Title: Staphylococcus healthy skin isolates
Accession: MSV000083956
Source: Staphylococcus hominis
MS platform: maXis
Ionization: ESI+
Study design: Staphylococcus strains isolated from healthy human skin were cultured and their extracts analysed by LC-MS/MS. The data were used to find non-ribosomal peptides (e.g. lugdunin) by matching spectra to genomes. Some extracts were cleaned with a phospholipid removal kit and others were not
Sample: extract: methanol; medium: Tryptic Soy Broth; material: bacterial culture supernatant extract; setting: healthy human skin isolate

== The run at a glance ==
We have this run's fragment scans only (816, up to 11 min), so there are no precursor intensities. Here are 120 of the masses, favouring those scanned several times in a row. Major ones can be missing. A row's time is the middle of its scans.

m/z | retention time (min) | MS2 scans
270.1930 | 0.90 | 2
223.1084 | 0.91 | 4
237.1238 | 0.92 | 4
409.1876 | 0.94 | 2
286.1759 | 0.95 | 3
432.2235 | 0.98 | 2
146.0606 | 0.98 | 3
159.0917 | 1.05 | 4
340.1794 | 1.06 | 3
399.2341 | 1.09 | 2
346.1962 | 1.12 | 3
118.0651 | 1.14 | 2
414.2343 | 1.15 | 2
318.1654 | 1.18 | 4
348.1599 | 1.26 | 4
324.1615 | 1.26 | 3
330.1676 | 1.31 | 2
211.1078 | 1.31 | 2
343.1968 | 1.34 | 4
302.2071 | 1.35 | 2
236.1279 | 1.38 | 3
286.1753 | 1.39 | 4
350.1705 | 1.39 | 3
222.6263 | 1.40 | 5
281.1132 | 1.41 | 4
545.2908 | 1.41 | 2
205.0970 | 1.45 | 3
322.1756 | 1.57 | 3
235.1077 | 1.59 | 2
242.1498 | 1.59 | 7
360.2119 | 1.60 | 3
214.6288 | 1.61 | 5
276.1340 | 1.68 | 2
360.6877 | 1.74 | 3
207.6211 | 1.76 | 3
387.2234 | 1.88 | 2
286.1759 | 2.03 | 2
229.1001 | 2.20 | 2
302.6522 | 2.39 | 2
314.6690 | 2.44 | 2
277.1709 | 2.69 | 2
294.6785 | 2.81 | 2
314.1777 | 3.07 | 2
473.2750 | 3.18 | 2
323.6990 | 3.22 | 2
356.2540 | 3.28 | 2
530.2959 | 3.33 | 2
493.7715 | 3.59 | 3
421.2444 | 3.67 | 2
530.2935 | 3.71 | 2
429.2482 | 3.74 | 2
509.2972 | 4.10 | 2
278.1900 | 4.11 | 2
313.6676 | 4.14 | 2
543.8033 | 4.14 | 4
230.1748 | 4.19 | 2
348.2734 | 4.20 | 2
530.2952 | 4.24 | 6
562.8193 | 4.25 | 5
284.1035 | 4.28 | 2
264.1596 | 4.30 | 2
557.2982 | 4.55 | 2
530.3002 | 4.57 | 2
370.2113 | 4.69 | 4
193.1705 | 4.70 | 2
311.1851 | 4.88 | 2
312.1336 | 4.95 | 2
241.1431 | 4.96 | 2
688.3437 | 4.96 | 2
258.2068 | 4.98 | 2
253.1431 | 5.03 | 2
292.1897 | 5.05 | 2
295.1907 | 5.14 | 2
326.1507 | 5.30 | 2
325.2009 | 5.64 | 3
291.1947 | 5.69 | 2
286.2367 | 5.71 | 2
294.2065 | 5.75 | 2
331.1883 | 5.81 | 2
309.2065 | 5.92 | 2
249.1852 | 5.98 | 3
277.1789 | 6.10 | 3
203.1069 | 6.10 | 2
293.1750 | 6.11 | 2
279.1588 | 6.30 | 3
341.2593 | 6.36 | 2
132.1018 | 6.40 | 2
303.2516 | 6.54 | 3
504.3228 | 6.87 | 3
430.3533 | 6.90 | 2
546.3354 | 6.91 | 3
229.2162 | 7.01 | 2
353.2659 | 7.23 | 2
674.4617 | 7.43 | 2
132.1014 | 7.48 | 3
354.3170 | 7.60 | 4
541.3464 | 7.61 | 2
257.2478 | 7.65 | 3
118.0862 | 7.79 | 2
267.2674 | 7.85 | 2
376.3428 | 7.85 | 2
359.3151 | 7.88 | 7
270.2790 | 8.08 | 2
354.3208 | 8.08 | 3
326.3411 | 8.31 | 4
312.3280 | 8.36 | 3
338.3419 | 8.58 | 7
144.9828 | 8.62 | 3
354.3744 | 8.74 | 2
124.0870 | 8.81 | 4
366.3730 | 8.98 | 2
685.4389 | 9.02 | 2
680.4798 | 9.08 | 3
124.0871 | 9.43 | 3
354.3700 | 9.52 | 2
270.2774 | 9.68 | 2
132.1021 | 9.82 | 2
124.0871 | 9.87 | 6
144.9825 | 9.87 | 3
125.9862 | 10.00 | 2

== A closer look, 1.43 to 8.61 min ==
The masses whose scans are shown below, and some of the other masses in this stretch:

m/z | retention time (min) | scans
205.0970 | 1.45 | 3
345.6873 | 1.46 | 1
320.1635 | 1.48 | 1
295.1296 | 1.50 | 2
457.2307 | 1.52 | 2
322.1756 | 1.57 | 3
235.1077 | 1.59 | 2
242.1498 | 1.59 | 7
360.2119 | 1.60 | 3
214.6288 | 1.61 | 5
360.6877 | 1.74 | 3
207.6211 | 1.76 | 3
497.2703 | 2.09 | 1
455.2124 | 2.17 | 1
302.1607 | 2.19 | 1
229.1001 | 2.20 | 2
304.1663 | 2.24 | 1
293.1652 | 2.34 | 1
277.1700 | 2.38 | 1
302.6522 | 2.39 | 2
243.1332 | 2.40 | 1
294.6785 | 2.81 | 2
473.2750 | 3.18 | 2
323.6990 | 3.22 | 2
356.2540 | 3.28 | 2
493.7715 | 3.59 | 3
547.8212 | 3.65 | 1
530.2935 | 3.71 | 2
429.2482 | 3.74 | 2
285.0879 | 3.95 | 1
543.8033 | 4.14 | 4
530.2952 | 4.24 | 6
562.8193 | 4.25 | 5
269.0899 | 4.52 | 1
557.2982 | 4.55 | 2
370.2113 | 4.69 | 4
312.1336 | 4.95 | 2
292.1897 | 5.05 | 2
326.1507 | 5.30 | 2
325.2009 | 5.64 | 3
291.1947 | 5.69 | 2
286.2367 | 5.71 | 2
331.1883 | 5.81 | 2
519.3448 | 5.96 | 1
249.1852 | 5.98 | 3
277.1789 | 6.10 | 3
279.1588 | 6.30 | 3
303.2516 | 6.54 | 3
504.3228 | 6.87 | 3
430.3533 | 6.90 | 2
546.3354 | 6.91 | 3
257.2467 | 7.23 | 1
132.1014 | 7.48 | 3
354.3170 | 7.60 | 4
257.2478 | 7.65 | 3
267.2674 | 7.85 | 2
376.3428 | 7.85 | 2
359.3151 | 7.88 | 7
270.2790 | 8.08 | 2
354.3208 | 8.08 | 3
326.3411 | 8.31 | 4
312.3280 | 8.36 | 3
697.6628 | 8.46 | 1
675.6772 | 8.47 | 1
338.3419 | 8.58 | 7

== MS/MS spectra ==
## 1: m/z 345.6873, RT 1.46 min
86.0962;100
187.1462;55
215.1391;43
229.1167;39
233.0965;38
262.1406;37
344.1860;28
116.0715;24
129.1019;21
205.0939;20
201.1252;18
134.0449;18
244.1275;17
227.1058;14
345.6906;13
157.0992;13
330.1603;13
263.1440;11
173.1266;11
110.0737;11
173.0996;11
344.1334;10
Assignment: Fragments with one fitting formula: 116.0715 C5H10NO2+, 86.0962 C5H12N+. Possible markers: 86.0962 (leucine or isoleucine immonium). Formula: undetermined. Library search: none.

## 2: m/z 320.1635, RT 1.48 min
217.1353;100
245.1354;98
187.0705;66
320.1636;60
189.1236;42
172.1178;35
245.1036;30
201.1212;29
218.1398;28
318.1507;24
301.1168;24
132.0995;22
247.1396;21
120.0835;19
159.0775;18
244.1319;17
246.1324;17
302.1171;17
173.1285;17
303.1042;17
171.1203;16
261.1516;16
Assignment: C13H26N3O4S+; most likely C13H25N3O4S as [M+H]+. No structure assigned. This scan alone may not settle the call. Estimated probability 0.92.
Possible structures for C13H25N3O4S [M+H]+ (probability): 0.10 Met-Leu-Gly, CSCCC(N)C(=O)NC(CC(C)C)C(=O)NCC(=O)O | 0.10 Met-Ile-Gly, CCC(C)C(NC(=O)C(N)CCSC)C(=O)NCC(=O)O | 0.80 not listed
Fragment ions: m/z 120.0835 C5H14NS+ | m/z 159.0775 C6H11N2O3+ | m/z 171.1203 C10H19S+ | m/z 173.1285 C8H17N2O2+ | m/z 187.0705 C7H11N2O4+ | m/z 189.1236 C8H17N2O3+ | m/z 201.1212 C9H17N2O3+ | m/z 320.1636 C13H26N3O4S+ (precursor)

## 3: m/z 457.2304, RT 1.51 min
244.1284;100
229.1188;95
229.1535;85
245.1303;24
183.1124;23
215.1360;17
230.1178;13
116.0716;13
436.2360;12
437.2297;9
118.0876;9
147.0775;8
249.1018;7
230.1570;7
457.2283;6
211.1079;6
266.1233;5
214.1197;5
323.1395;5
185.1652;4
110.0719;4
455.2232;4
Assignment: The ion at 229.1188 would be the monomer if this is a proton-bound dimer. Fragments with one fitting formula: 118.0876 C5H12NO2+, 116.0716 C5H10NO2+. Formula: undetermined. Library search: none.

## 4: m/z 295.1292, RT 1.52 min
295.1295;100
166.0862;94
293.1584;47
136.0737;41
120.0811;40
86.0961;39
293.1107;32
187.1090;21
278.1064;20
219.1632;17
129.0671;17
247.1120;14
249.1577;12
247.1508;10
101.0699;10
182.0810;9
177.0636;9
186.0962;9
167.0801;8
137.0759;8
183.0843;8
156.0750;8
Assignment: [M+H]+ of C14H18N2O5; best candidate, uncertain: Glutamylphenylalanine, NC(CCC(=O)NC(Cc1ccccc1)C(=O)O)C(=O)O. Estimated probability 0.58. Class: Carboxylic acids and derivatives.
Possible structures for C14H18N2O5 [M+H]+ (probability): 0.58 Glutamylphenylalanine, NC(CCC(=O)NC(Cc1ccccc1)C(=O)O)C(=O)O | 0.03 CC(=O)NC(CO)C(=O)NC(Cc1ccccc1)C(=O)O | 0.39 not listed
Fragment ions: m/z 86.0961 C5H12N+ | m/z 101.0699 C4H9N2O+ | m/z 120.0811 C8H10N+ | m/z 129.0671 C5H9N2O2+ | m/z 166.0862 C9H12NO2+ | m/z 167.0801 C8H11N2O2+ | m/z 182.0810 C9H12NO3+ | m/z 187.1090 C8H15N2O3+ | m/z 295.1295 C14H19N2O5+ (precursor)

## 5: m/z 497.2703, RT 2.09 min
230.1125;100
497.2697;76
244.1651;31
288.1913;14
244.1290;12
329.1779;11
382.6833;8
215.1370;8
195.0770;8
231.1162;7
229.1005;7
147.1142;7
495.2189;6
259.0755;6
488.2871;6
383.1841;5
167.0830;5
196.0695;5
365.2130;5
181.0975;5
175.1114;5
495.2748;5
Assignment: C22H37N6O7+; most likely C22H36N6O7 as [M+H]+. No structure assigned. Estimated probability 0.83.
Possible structures for C22H36N6O7 [M+H]+ (probability): 0.16 CCC(C)C(NC(=O)C1CCCN1C(=O)CN)C(=O)N1CCCC1C(=O)NC(CC(N)=O)C(=O)O | 0.05 CCC(C)C(NC(=O)CNC(=O)C1CCCN1)C(=O)N1CCCC1C(=O)NC(CC(N)=O)C(=O)O (in silico) | 0.03 CC(NC(=O)C1CCCN1C(=O)C(N)C(C)C)C(=O)N1CCCC1C(=O)NC(CC(N)=O)C(=O)O (in silico) | 0.76 not listed
Fragment ions: m/z 147.1142 C6H15N2O2+ | m/z 167.0830 C8H11N2O2+ | m/z 175.1114 C12H15O+ | m/z 181.0975 C9H13N2O2+ | m/z 195.0770 C9H11N2O3+ | m/z 230.1125 C9H16N3O4+ | m/z 244.1290 C10H18N3O4+ | m/z 244.1651 C11H22N3O3+ | m/z 288.1913 C13H26N3O4+ | m/z 365.2130 C13H29N6O6+ | m/z 497.2697 C22H37N6O7+ (precursor)

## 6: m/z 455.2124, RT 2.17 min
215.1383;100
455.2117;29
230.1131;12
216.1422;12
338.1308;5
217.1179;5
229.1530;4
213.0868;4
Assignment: C20H31N4O8+; most likely C20H30N4O8 as [M+H]+. No structure assigned. Estimated probability 0.90.
Possible structures (probability): 0.16 CC(C)C(NC(=O)C1CCCN1C(=O)C(CCC(=O)O)NC(=O)C1CCC(=O)N1)C(=O)O as [M+H]+ (in silico) | 0.03 CC(C)C(NC(=O)C1CCCN1C(=O)C(CCC(=O)O)NC(=O)C(N)CCC(=O)O)C(=O)O as [M+H-H2O]+ (in silico) | 0.81 not listed
Fragment ions: m/z 213.0868 C9H13N2O4+ | m/z 215.1383 C10H19N2O3+ | m/z 217.1179 C9H17N2O4+ | m/z 229.1530 C11H21N2O3+ | m/z 230.1131 C9H16N3O4+ | m/z 338.1308 C15H20N3O6+ | m/z 455.2117 C20H31N4O8+ (precursor)

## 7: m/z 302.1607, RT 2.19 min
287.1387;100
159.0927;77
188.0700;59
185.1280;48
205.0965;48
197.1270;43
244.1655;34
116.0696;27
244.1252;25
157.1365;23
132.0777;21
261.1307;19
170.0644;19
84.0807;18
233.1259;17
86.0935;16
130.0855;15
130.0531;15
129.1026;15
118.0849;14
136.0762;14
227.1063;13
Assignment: Fragments with one fitting formula: 118.0849 C5H12NO2+, 116.0696 C5H10NO2+, 84.0807 C5H10N+. Possible markers: 84.0807 (lysine or pipecolate immonium). Formula: undetermined. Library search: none.

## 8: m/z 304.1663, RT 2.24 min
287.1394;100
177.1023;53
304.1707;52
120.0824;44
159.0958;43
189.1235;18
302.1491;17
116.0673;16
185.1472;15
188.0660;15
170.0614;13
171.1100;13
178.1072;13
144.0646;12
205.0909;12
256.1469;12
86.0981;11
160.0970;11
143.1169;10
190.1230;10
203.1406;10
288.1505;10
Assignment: Precursor loses NH3 to 287.1394. Candidate ion formulas, none certain: C16H22N3O3+ 0.52; C13H26N3O3S+ 0.43. If right, neutral C16H21N3O3, [M+H]+. If C16H22N3O3+: peaks explained: 287.1394 C16H19N2O3+, 256.1469 C15H18N3O+, 190.1230 C12H16NO+, 189.1235 C8H17N2O3+, 177.1023 C10H13N2O+, 170.0614 C11H8NO+, 144.0646 C6H10NO3+, 143.1169 C7H15N2O+, 120.0824 C8H10N+, 86.0981 C5H12N+. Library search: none.

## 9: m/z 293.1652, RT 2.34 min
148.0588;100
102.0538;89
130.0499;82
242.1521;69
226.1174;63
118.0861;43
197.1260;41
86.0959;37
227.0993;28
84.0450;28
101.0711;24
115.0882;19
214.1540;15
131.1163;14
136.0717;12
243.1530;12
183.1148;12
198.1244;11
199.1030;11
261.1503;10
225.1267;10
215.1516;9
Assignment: Fragments with one fitting formula: 118.0861 C5H12NO2+, 115.0882 C5H11N2O+, 102.0538 C4H8NO2+, 101.0711 C4H9N2O+, 86.0959 C5H12N+, 84.0450 C4H6NO+. Possible markers: 86.0959 (leucine or isoleucine immonium), 84.0450 (glutamate or glutamine fragment). Formula: undetermined. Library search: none.

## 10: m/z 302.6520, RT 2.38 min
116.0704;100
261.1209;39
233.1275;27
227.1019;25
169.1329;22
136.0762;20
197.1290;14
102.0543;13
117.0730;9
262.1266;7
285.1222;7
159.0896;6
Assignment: Fragments with one fitting formula: 102.0543 C4H8NO2+. Formula: undetermined. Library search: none.

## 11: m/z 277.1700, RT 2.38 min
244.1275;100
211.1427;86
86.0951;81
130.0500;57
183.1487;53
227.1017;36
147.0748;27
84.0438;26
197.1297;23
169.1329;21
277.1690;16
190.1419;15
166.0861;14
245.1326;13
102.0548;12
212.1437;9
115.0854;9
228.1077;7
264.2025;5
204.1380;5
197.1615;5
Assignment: Fragments with one fitting formula: 115.0854 C5H11N2O+, 102.0548 C4H8NO2+, 86.0951 C5H12N+. Possible markers: 86.0951 (leucine or isoleucine immonium). Formula: undetermined. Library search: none.

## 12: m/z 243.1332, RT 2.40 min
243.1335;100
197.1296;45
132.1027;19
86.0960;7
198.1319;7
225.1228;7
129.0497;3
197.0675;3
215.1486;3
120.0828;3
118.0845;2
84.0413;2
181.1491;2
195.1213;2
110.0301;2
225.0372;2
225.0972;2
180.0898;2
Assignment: Tentatively Pyroglutamylleucine, CC(C)CC(NC(=O)C1CCC(=O)N1)C(=O)O or a related isomer (C11H18N2O4, [M+H]+). Estimated probability 0.51.
Possible structures for C11H18N2O4 [M+H]+ (probability): 0.43 Pyroglutamylleucine, CC(C)CC(NC(=O)C1CCC(=O)N1)C(=O)O | 0.09 PyroglutamylIsoleucine, CCC(C)C(NC(=O)C1CCC(=O)N1)C(=O)O | 0.48 not listed
Fragment ions: m/z 86.0960 C5H12N+ | m/z 118.0845 C5H12NO2+ | m/z 132.1027 C6H14NO2+ | m/z 197.1296 C10H17N2O2+ (loss of CH2O2) | m/z 225.1228 C11H17N2O3+ (loss of H2O) | m/z 243.1335 C11H19N2O4+ (precursor)

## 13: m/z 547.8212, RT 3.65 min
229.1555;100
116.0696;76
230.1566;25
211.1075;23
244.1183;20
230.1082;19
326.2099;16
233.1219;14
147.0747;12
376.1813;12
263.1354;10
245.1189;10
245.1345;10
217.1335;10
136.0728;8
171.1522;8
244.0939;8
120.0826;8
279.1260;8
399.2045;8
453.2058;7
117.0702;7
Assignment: Fragments with one fitting formula: 147.0747 C5H11N2O3+, 116.0696 C5H10NO2+. Formula: undetermined. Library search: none.

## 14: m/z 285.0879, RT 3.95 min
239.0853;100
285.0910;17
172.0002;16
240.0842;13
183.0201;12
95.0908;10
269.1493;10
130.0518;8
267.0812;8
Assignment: Candidate ion formulas, none certain: C12H17N2O4S+ 0.18. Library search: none.

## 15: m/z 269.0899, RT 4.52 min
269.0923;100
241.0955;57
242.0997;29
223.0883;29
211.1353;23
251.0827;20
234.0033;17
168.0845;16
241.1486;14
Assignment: C15H13N2O3+; most likely C15H12N2O3 as [M+H]+. No structure assigned. This scan alone may not settle the call. Estimated probability 0.74.
Fragment ions: m/z 223.0883 C14H11N2O+ (loss of CH2O2) | m/z 241.0955 C14H13N2O2+ (loss of CO) | m/z 251.0827 C15H11N2O2+ (loss of H2O) | m/z 269.0923 C15H13N2O3+ (precursor)

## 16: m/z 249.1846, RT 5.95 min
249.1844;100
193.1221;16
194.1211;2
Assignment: [M+H]+ of C16H24O2, probably 3',5'-Bis(tert-butyl)-4'-hydroxyacetophenone, CC(=O)c1cc(C(C)(C)C)c(O)c(C(C)(C)C)c1. Estimated probability 0.86.
Possible structures for C16H24O2 [M+H]+ (probability): 0.86 3',5'-Bis(tert-butyl)-4'-hydroxyacetophenone, CC(=O)c1cc(C(C)(C)C)c(O)c(C(C)(C)C)c1 | 0.04 1-(3,5-dibutyl-4-hydroxyphenyl)ethanone, CCCCc1cc(C(C)=O)cc(CCCC)c1O | 0.10 not listed
Fragment ions: m/z 193.1221 C12H17O2+ (loss of C4H8) | m/z 249.1844 C16H25O2+ (precursor)

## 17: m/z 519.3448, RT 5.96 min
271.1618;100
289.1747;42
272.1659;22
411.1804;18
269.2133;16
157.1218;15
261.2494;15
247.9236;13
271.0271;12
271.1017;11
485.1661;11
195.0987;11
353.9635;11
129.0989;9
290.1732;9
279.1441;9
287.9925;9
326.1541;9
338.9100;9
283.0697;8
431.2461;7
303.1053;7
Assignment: Elutes with scan 16, and the two masses fit one molecule, C16H24O2, as [M+H]+ there and [2M+Na]+ here. That would make the ion C32H48NaO4+.

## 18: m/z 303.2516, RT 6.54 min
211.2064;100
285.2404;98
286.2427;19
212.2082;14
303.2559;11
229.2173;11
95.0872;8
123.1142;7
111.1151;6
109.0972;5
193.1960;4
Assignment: Level 3: C17H34O4 | [M+H]+ | MG 14:0 or isomer.
Fragment ions: m/z 95.0872 C7H11+ | m/z 111.1151 C8H15+ | m/z 193.1960 C14H25+ | m/z 211.2064 C14H27O+ (loss of C3H8O3) | m/z 229.2173 C14H29O2+ (loss of C3H6O2) | m/z 285.2404 C17H33O3+ (loss of H2O) | m/z 303.2559 C17H35O4+ (precursor)

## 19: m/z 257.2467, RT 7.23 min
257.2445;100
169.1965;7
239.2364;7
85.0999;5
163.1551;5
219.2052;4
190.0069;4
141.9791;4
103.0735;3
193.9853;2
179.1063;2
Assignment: C16H33O2+; most likely C16H32O2 as [M+H]+. No structure assigned. Estimated probability 0.91.
Fragment ions: m/z 85.0999 C6H13+ | m/z 103.0735 C5H11O2+ | m/z 169.1965 C12H25+ (loss of C4H8O2) | m/z 239.2364 C16H31O+ (loss of H2O) | m/z 257.2445 C16H33O2+ (precursor)

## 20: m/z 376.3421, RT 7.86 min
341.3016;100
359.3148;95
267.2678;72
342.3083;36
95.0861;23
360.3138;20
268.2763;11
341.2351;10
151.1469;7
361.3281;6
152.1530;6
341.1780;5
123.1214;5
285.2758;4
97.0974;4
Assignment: Composition C21H46NO4+; not identified further. Estimated probability 1.00. Class: Glycerolipids.
Fragment ions: m/z 95.0861 C7H11+ | m/z 151.1469 C11H19+ | m/z 267.2678 C18H35O+ | m/z 285.2758 C18H37O2+ (loss of C3H9NO2) | m/z 341.3016 C21H41O3+ (loss of H2O + NH3) | m/z 359.3148 C21H43O4+ (loss of NH3) | m/z 360.3138 C20H42NO4+ (loss of CH4)

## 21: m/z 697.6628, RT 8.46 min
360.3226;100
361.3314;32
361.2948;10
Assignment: Composition C44H86N2NaO2+; not identified further. Estimated probability 0.99.

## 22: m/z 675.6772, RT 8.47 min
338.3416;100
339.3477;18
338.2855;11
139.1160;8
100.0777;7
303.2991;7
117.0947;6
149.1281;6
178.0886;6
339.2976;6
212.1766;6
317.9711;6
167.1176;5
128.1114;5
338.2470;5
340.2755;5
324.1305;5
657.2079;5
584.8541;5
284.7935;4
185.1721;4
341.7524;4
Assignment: Tentatively the lipid FA 22:1 amide (C22H43NO, [2M+H]+). Another ion of the same compound would help confirm this. Estimated probability 0.63.
Fragment ions: m/z 149.1281 C6H17N2O2+ | m/z 167.1176 C9H15N2O+ | m/z 303.2991 C17H39N2O2+ | m/z 338.3416 C22H44NO+ | m/z 339.2976 C20H39N2O2+

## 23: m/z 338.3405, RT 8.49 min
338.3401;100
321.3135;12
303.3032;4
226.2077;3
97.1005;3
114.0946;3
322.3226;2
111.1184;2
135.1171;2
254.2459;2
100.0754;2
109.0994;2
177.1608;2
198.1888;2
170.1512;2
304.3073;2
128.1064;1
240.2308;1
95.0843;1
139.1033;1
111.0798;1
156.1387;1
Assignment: Composition C22H44NO+; not identified further. Estimated probability 0.95.
Fragment ions: m/z 95.0843 C7H11+ | m/z 97.1005 C7H13+ | m/z 100.0754 C5H10NO+ | m/z 109.0994 C8H13+ | m/z 111.0798 C7H11O+ | m/z 111.1184 C8H15+ | m/z 128.1064 C7H14NO+ | m/z 135.1171 C10H15+ | m/z 156.1387 C9H18NO+ | m/z 240.2308 C15H30NO+ (loss of C7H14) | m/z 254.2459 C16H32NO+ (loss of C6H12) | m/z 303.3032 C22H39+ (loss of H2O + NH3) | m/z 321.3135 C22H41O+ (loss of NH3) | m/z 338.3401 C22H44NO+ (precursor)

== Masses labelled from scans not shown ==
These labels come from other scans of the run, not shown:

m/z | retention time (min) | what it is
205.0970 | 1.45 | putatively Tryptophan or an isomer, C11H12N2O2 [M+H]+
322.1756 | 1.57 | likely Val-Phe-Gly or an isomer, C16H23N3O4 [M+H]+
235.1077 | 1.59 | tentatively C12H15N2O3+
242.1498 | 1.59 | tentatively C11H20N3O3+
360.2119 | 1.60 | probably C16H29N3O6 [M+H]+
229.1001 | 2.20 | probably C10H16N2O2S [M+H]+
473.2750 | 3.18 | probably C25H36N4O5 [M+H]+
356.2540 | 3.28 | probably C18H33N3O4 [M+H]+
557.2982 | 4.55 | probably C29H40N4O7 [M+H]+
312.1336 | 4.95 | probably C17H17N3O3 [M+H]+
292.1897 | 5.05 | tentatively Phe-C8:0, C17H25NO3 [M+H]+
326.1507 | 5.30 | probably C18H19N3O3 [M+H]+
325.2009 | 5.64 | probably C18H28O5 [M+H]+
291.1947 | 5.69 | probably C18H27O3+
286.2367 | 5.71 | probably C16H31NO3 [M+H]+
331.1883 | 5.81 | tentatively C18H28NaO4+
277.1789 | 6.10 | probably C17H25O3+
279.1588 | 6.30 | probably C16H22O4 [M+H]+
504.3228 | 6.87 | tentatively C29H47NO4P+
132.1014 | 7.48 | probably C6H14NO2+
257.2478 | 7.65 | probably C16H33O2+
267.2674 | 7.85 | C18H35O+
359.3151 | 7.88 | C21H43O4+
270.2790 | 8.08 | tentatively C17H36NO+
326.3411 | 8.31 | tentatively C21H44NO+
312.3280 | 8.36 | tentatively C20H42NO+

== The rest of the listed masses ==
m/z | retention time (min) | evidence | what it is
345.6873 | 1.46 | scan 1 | unknown
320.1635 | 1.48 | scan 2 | probably C13H25N3O4S [M+H]+
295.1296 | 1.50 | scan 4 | tentatively Glutamylphenylalanine, C14H18N2O5 [M+H]+
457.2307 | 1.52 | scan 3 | unknown
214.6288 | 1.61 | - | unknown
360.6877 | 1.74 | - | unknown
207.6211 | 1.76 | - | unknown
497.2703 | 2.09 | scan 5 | probably C22H36N6O7 [M+H]+
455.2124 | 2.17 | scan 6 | probably C20H30N4O8 [M+H]+
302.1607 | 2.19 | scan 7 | unknown
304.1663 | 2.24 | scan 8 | unknown
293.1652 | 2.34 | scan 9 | unknown
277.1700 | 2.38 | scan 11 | unknown
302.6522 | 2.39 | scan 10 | unknown
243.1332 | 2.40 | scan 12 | tentatively Pyroglutamylleucine or an isomer, C11H18N2O4 [M+H]+
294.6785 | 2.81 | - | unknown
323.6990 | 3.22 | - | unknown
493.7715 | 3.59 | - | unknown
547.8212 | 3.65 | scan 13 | unknown
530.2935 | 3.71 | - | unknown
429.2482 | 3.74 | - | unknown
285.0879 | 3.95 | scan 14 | unknown
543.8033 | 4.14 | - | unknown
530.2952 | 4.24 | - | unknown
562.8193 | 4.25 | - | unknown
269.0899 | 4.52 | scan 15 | probably C15H12N2O3 [M+H]+
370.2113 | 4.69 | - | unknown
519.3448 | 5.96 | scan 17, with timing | probably [2M+Na]+ of the molecule that gives 249.1852 (likely 3',5'-Bis(tert-butyl)-4'-hydroxyacetophenone), usually a lab contaminant
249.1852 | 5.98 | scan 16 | likely 3',5'-Bis(tert-butyl)-4'-hydroxyacetophenone, C16H24O2 [M+H]+, usually a lab contaminant
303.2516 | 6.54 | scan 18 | tentatively MG 14:0 or an isomer, C17H34O4 [M+H]+
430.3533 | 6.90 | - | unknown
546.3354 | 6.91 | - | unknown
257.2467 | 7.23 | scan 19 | probably C16H32O2 [M+H]+
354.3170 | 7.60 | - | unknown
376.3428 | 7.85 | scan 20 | C21H46NO4+
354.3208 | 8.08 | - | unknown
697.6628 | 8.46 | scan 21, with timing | probably [2M+Na]+ of the molecule that gives 675.6772 (tentatively FA 22:1 amide), usually a lab contaminant
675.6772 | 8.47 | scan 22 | tentatively FA 22:1 amide, C22H43NO [2M+H]+, usually a lab contaminant
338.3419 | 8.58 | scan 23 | C22H44NO+

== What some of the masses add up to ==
- At 5.98 min, 2 masses probably come from one molecule, likely 3',5'-Bis(tert-butyl)-4'-hydroxyacetophenone (C16H24O2), usually a lab contaminant: 249.1852 [M+H]+ and 519.3448 [2M+Na]+.
- At 8.47 min, 2 masses probably come from one molecule, tentatively FA 22:1 amide (C22H43NO), usually a lab contaminant: 675.6772 [2M+H]+ and 697.6628 [2M+Na]+.